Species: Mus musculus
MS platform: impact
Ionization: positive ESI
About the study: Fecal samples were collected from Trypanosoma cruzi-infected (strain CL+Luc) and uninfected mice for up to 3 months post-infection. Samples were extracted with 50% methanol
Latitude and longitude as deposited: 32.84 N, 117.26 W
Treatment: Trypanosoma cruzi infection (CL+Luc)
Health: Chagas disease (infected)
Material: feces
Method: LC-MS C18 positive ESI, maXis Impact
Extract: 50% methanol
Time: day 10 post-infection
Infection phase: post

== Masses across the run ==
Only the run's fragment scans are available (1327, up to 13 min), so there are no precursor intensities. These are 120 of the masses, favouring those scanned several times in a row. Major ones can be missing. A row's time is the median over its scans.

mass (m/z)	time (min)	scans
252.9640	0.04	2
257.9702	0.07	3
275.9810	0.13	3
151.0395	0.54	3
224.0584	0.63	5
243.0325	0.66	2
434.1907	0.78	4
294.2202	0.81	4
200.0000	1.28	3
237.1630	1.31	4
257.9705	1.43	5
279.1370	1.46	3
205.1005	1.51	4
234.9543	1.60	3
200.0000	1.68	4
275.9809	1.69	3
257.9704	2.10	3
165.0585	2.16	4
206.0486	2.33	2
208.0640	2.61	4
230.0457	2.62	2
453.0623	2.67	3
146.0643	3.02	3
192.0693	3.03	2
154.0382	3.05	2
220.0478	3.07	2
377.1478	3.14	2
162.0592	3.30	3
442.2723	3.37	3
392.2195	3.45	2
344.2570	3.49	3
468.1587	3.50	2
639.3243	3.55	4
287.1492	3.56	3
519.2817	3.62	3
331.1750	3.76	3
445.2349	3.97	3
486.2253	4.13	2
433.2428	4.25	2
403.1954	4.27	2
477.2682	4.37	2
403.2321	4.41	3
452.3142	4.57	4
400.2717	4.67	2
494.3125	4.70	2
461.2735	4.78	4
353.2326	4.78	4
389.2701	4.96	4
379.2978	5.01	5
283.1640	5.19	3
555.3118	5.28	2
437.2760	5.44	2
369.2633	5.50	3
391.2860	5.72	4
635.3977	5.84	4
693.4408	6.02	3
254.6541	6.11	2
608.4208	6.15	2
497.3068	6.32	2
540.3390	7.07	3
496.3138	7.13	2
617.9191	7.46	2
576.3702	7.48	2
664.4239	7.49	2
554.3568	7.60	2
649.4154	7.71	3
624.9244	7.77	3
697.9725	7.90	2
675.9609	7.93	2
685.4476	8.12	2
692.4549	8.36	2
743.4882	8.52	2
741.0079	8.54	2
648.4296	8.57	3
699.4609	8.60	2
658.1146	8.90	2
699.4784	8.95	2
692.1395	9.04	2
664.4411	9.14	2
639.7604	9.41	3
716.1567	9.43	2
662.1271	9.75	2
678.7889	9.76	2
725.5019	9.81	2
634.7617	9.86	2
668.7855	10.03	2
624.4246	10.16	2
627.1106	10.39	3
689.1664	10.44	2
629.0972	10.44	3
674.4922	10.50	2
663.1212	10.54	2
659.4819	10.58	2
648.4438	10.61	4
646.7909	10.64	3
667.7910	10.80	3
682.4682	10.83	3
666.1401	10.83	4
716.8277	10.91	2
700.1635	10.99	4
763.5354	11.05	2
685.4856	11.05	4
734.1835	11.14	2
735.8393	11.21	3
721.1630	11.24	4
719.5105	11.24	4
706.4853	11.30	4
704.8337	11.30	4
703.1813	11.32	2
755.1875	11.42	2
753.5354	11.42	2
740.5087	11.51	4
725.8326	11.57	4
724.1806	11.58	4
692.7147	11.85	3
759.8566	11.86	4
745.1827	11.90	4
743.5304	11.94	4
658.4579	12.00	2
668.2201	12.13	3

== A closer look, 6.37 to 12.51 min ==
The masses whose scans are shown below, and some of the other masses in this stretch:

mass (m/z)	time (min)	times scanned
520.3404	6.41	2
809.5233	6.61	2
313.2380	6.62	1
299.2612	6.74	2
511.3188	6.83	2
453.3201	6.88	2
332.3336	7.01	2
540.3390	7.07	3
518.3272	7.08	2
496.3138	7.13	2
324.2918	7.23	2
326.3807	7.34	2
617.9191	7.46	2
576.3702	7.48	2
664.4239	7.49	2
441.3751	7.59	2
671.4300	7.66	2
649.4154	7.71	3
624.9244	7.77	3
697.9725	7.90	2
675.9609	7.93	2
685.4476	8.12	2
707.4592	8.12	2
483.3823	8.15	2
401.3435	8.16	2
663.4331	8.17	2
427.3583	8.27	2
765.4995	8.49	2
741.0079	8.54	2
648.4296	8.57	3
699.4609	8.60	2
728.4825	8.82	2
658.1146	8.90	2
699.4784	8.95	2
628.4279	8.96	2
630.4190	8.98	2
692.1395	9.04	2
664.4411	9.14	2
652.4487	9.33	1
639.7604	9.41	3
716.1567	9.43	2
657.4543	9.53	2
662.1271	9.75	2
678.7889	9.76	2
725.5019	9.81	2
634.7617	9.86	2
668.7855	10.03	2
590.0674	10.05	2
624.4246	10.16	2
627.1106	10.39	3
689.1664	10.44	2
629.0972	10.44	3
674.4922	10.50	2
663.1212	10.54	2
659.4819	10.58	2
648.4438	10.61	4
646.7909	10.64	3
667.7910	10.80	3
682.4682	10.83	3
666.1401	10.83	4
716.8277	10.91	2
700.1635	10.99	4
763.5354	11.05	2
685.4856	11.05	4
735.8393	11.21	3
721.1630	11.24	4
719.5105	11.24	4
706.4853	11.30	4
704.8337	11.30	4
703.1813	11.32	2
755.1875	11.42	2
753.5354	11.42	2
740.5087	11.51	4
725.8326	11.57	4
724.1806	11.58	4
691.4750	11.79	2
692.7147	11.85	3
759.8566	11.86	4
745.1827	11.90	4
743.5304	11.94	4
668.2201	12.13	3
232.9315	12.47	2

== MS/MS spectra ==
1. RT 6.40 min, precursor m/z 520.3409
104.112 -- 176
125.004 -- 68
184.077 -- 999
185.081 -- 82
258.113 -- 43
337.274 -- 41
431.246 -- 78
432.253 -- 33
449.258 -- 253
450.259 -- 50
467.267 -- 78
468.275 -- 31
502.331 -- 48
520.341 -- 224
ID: Ion C26H51NO7P+, likely [M+H]+ of C26H50NO7P; structure open. Likely class: Glycerophospholipids.
Annotated peaks: 520.341 precursor; 502.331 C26H49NO6P+; 337.274 C21H37O3+; 184.077 C12H10NO+

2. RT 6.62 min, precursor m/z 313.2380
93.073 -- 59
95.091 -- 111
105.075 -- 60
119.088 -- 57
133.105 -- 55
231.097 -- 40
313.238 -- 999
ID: Ion formula probably C18H33O4+. The call may need more than this one scan.

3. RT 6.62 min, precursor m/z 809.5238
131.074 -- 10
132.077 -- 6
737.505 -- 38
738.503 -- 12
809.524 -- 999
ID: Ion C39H78NaO15+, likely [M+Na]+ of C39H78O15; structure open. This ion alone may not settle the call.

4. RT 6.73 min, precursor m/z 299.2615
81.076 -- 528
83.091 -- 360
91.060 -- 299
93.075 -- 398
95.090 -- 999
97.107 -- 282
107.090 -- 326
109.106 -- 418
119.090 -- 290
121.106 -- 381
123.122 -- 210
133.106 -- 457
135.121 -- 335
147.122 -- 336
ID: Ion formula probably C18H35O3+. A better scan would help confirm this. Much of the strong signal is not assigned to this ion.

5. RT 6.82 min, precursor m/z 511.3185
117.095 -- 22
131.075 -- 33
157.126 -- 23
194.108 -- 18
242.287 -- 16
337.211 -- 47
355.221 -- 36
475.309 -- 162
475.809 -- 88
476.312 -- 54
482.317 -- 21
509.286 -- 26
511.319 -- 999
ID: Ion formula probably C26H49NaO6P+. This ion alone may not settle the call.

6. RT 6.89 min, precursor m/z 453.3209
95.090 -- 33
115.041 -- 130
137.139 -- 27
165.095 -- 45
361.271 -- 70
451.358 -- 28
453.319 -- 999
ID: Ion C24H46NaO6+, likely [M+Na]+ of C24H46O6; structure open. A better scan would help confirm this.
Annotated peaks: 453.319 precursor; 361.271 C21H38NaO3+; 115.041 C5H7O3+

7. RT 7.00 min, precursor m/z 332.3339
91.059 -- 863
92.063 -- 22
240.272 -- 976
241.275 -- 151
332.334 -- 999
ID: Composition C23H42N+; not identified further. A better scan would help confirm this.

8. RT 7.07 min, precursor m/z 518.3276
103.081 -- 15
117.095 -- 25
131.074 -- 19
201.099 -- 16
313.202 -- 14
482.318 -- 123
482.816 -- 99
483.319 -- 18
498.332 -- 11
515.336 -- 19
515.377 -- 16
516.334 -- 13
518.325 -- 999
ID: Ion formula probably C26H49NO7P+. A better scan would help confirm this.

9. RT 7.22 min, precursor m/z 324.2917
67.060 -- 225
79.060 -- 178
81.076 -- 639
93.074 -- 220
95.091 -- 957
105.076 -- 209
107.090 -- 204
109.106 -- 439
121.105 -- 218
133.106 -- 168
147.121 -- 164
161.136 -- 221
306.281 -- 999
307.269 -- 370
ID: Mass differences fit H2O to 306.281.

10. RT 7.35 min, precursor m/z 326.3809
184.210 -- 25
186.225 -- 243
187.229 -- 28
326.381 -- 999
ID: Composition C22H48N+; not identified further. A better scan would help confirm this.

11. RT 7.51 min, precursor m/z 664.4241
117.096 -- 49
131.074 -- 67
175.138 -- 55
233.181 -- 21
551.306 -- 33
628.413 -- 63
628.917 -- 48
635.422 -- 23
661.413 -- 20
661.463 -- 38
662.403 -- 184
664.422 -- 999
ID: Ranked ion formulas (unconfirmed): C33H63NO10P+, score 0.13.

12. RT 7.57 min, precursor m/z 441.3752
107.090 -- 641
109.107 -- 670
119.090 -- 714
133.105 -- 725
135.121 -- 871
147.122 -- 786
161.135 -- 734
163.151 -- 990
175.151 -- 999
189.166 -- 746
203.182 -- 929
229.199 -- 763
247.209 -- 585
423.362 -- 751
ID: Composition C30H49O2+; not identified further. A better scan would help confirm this. Much of the strong signal is not assigned to this ion.

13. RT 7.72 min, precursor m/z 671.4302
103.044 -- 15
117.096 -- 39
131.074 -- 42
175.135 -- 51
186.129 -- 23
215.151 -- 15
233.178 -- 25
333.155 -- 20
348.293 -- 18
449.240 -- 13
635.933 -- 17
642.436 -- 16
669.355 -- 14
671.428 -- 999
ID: No annotation.

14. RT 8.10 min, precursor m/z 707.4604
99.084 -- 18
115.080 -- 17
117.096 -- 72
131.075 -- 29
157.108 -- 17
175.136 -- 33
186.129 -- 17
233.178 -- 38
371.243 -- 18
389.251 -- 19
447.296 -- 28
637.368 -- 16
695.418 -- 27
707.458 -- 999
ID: Ion formula probably C34H68NaO13+. A better scan would help confirm this.

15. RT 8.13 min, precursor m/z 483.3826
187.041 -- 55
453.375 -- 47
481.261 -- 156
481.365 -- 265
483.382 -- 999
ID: Ion formula probably C30H52NaO3+.

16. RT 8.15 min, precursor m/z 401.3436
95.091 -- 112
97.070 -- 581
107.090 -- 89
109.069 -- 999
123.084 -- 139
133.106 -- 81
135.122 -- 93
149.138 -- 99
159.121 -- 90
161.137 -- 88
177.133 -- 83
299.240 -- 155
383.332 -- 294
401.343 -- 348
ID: Ion C27H45O2+, likely [M+H]+ of C27H44O2; structure open. Much of the strong signal is not assigned to this ion.

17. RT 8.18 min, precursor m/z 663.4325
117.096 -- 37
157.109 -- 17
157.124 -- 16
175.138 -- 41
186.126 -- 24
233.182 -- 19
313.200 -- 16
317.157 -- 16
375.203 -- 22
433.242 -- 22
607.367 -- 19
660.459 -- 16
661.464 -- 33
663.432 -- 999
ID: Mass differences fit C4H8 to 607.367.

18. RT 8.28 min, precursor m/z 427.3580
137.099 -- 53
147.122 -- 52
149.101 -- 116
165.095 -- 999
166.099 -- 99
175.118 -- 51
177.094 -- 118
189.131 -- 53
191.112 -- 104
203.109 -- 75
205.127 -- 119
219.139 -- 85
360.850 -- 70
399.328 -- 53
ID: Ion formula probably C29H47O2+. A better scan would help confirm this. Much of the strong signal is not assigned to this ion.

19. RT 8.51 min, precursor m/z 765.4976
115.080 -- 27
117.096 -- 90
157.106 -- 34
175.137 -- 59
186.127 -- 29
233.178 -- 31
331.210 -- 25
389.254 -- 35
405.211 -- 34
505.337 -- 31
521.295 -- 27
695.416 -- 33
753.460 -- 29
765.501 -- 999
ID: Not annotated.

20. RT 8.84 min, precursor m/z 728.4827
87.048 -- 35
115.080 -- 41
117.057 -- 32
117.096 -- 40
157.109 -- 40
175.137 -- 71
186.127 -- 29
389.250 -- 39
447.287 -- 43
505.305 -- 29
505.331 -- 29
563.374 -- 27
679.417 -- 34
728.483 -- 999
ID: Unknown.

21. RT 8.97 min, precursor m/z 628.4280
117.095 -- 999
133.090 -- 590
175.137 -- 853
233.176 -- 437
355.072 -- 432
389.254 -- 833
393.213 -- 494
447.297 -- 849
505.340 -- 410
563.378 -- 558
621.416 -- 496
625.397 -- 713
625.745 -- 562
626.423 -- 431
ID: Likely siloxane background ion. A better scan would help confirm this.

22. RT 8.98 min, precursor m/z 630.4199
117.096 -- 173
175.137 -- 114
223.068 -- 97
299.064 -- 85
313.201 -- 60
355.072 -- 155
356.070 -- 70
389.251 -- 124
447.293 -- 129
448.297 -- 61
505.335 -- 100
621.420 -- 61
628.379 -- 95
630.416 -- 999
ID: Likely siloxane background ion. A better scan would help confirm this.

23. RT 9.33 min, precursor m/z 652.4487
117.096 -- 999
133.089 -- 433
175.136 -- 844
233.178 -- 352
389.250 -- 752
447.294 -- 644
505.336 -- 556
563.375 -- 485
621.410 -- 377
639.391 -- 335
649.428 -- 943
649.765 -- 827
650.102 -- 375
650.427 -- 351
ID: Mass differences fit CH5N to 621.410.

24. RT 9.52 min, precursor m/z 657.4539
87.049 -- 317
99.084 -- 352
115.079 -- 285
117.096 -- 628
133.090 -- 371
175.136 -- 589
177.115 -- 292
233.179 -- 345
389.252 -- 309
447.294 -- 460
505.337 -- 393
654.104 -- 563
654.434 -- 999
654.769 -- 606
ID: Ion formula probably C34H66NaO10+. The call may need more than this one scan. Much of the strong signal is not assigned to this ion.

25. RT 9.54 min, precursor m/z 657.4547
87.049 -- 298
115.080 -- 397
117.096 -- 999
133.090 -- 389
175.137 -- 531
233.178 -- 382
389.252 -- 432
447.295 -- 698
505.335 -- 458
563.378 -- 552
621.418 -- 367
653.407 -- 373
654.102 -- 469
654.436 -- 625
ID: Ion formula probably C34H66NaO10+. The call may need more than this one scan. Much of the strong signal is not assigned to this ion.

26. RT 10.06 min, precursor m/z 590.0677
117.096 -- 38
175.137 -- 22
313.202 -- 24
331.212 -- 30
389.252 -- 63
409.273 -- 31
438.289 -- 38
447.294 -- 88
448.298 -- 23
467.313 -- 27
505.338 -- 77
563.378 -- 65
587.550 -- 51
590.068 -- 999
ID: Likely inorganic or metal-containing ion. A better scan would help confirm this.

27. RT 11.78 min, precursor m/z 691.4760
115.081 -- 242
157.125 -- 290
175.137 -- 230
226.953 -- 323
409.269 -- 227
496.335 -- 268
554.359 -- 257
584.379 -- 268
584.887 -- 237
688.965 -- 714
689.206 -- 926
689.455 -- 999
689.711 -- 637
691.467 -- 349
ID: No confident match or formula.

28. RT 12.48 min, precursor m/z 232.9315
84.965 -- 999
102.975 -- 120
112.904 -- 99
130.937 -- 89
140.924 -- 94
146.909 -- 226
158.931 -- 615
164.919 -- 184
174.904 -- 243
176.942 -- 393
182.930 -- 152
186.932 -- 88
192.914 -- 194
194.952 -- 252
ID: Likely inorganic or metal-containing ion.

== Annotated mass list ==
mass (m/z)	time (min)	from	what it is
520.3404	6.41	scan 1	probably C26H50NO7P [M+H]+
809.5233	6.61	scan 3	probably C39H78O15 [M+Na]+
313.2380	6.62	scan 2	tentatively C18H33O4+
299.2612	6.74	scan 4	tentatively C18H35O3+ (the spectrum may be mixed)
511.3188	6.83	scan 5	tentatively C26H49NaO6P+
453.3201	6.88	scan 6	probably C24H46O6 [M+Na]+
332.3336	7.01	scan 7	probably C23H42N+
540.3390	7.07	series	probably a PEG-type polymer or detergent, in a series with steps of C2H4O
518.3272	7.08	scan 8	tentatively C26H49NO7P+, in a PEG-type series, so probably a contaminant
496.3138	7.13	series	probably a PEG-type polymer or detergent, in a series with steps of C2H4O
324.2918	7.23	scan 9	unknown
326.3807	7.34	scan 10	probably C22H48N+
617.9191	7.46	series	probably a PEG-type polymer or detergent, in a series with steps of C2H4O
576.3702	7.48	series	probably a PEG-type polymer or detergent, in a series with steps of C2H4O
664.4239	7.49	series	probably a PEG-type polymer or detergent, in a series with steps of C2H4O
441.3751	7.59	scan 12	probably C30H49O2+ (the spectrum may be mixed)
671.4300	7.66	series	probably a PEG-type polymer or detergent, in a series with steps of C2H4O
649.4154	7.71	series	probably a PEG-type polymer or detergent, in a series with steps of C2H4O
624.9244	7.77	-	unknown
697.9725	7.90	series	probably a PEG-type polymer or detergent, in a series with steps of C2H4O
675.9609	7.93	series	probably a PEG-type polymer or detergent, in a series with steps of C2H4O
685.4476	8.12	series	probably a PEG-type polymer or detergent, in a series with steps of C2H4O
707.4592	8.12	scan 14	tentatively C34H68NaO13+, in a PEG-type series, so probably a contaminant
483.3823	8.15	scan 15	tentatively C30H52NaO3+
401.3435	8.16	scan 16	probably C27H44O2 [M+H]+ (the spectrum may be mixed)
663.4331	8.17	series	probably a PEG-type polymer or detergent, in a series with steps of C2H4O
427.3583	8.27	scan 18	tentatively C29H47O2+ (the spectrum may be mixed)
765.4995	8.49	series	probably a PEG-type polymer or detergent, in a series with steps of C2H4O
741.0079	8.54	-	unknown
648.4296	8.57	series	probably a PEG-type polymer or detergent, in a series with steps of C2H4O
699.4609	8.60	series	probably a PEG-type polymer or detergent, in a series with steps of C2H4O
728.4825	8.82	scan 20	unknown
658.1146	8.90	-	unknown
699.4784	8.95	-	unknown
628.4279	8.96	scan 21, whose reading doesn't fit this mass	unknown
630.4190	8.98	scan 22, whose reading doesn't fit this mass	unknown
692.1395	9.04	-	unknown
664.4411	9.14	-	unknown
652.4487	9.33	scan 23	unknown
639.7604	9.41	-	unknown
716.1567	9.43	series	probably a PEG-type polymer or detergent, in a series with steps of C2H4O
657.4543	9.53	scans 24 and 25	tentatively C34H66NaO10+ (the spectrum may be mixed), in a PEG-type series, so probably a contaminant
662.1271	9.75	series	probably a PEG-type polymer or detergent, in a series with steps of C2H4O
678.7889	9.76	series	probably a PEG-type polymer or detergent, in a series with steps of C2H4O
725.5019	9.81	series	probably a PEG-type polymer or detergent, in a series with steps of C2H4O
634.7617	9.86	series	probably a PEG-type polymer or detergent, in a series with steps of C2H4O
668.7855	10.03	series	probably a PEG-type polymer or detergent, in a series with steps of C2H4O
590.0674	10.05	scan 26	probably an inorganic or metal-containing ion
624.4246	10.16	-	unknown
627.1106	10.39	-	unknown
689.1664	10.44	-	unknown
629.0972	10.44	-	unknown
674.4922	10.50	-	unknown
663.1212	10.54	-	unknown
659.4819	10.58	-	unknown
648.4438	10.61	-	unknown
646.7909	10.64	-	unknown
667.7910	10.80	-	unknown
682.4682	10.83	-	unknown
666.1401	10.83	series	probably a PEG-type polymer or detergent, in a series with steps of C2H4O
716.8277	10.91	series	probably a PEG-type polymer or detergent, in a series with steps of C2H4O
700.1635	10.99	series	probably a PEG-type polymer or detergent, in a series with steps of C2H4O
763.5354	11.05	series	probably a PEG-type polymer or detergent, in a series with steps of C2H4O
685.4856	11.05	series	probably a PEG-type polymer or detergent, in a series with steps of C2H4O
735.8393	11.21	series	probably a PEG-type polymer or detergent, in a series with steps of C2H4O
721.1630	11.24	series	probably a PEG-type polymer or detergent, in a series with steps of C2H4O
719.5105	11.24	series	probably a PEG-type polymer or detergent, in a series with steps of C2H4O
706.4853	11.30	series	probably a PEG-type polymer or detergent, in a series with steps of C2H4O
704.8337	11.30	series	probably a PEG-type polymer or detergent, in a series with steps of C2H4O
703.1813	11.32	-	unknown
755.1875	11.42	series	probably a PEG-type polymer or detergent, in a series with steps of C2H4O
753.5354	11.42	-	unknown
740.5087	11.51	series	probably a PEG-type polymer or detergent, in a series with steps of C2H4O
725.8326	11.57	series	probably a PEG-type polymer or detergent, in a series with steps of C2H4O
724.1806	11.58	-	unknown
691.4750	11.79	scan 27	unknown
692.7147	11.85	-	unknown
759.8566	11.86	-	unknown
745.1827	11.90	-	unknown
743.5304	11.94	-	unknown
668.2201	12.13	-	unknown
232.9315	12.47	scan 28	probably an inorganic or metal-containing ion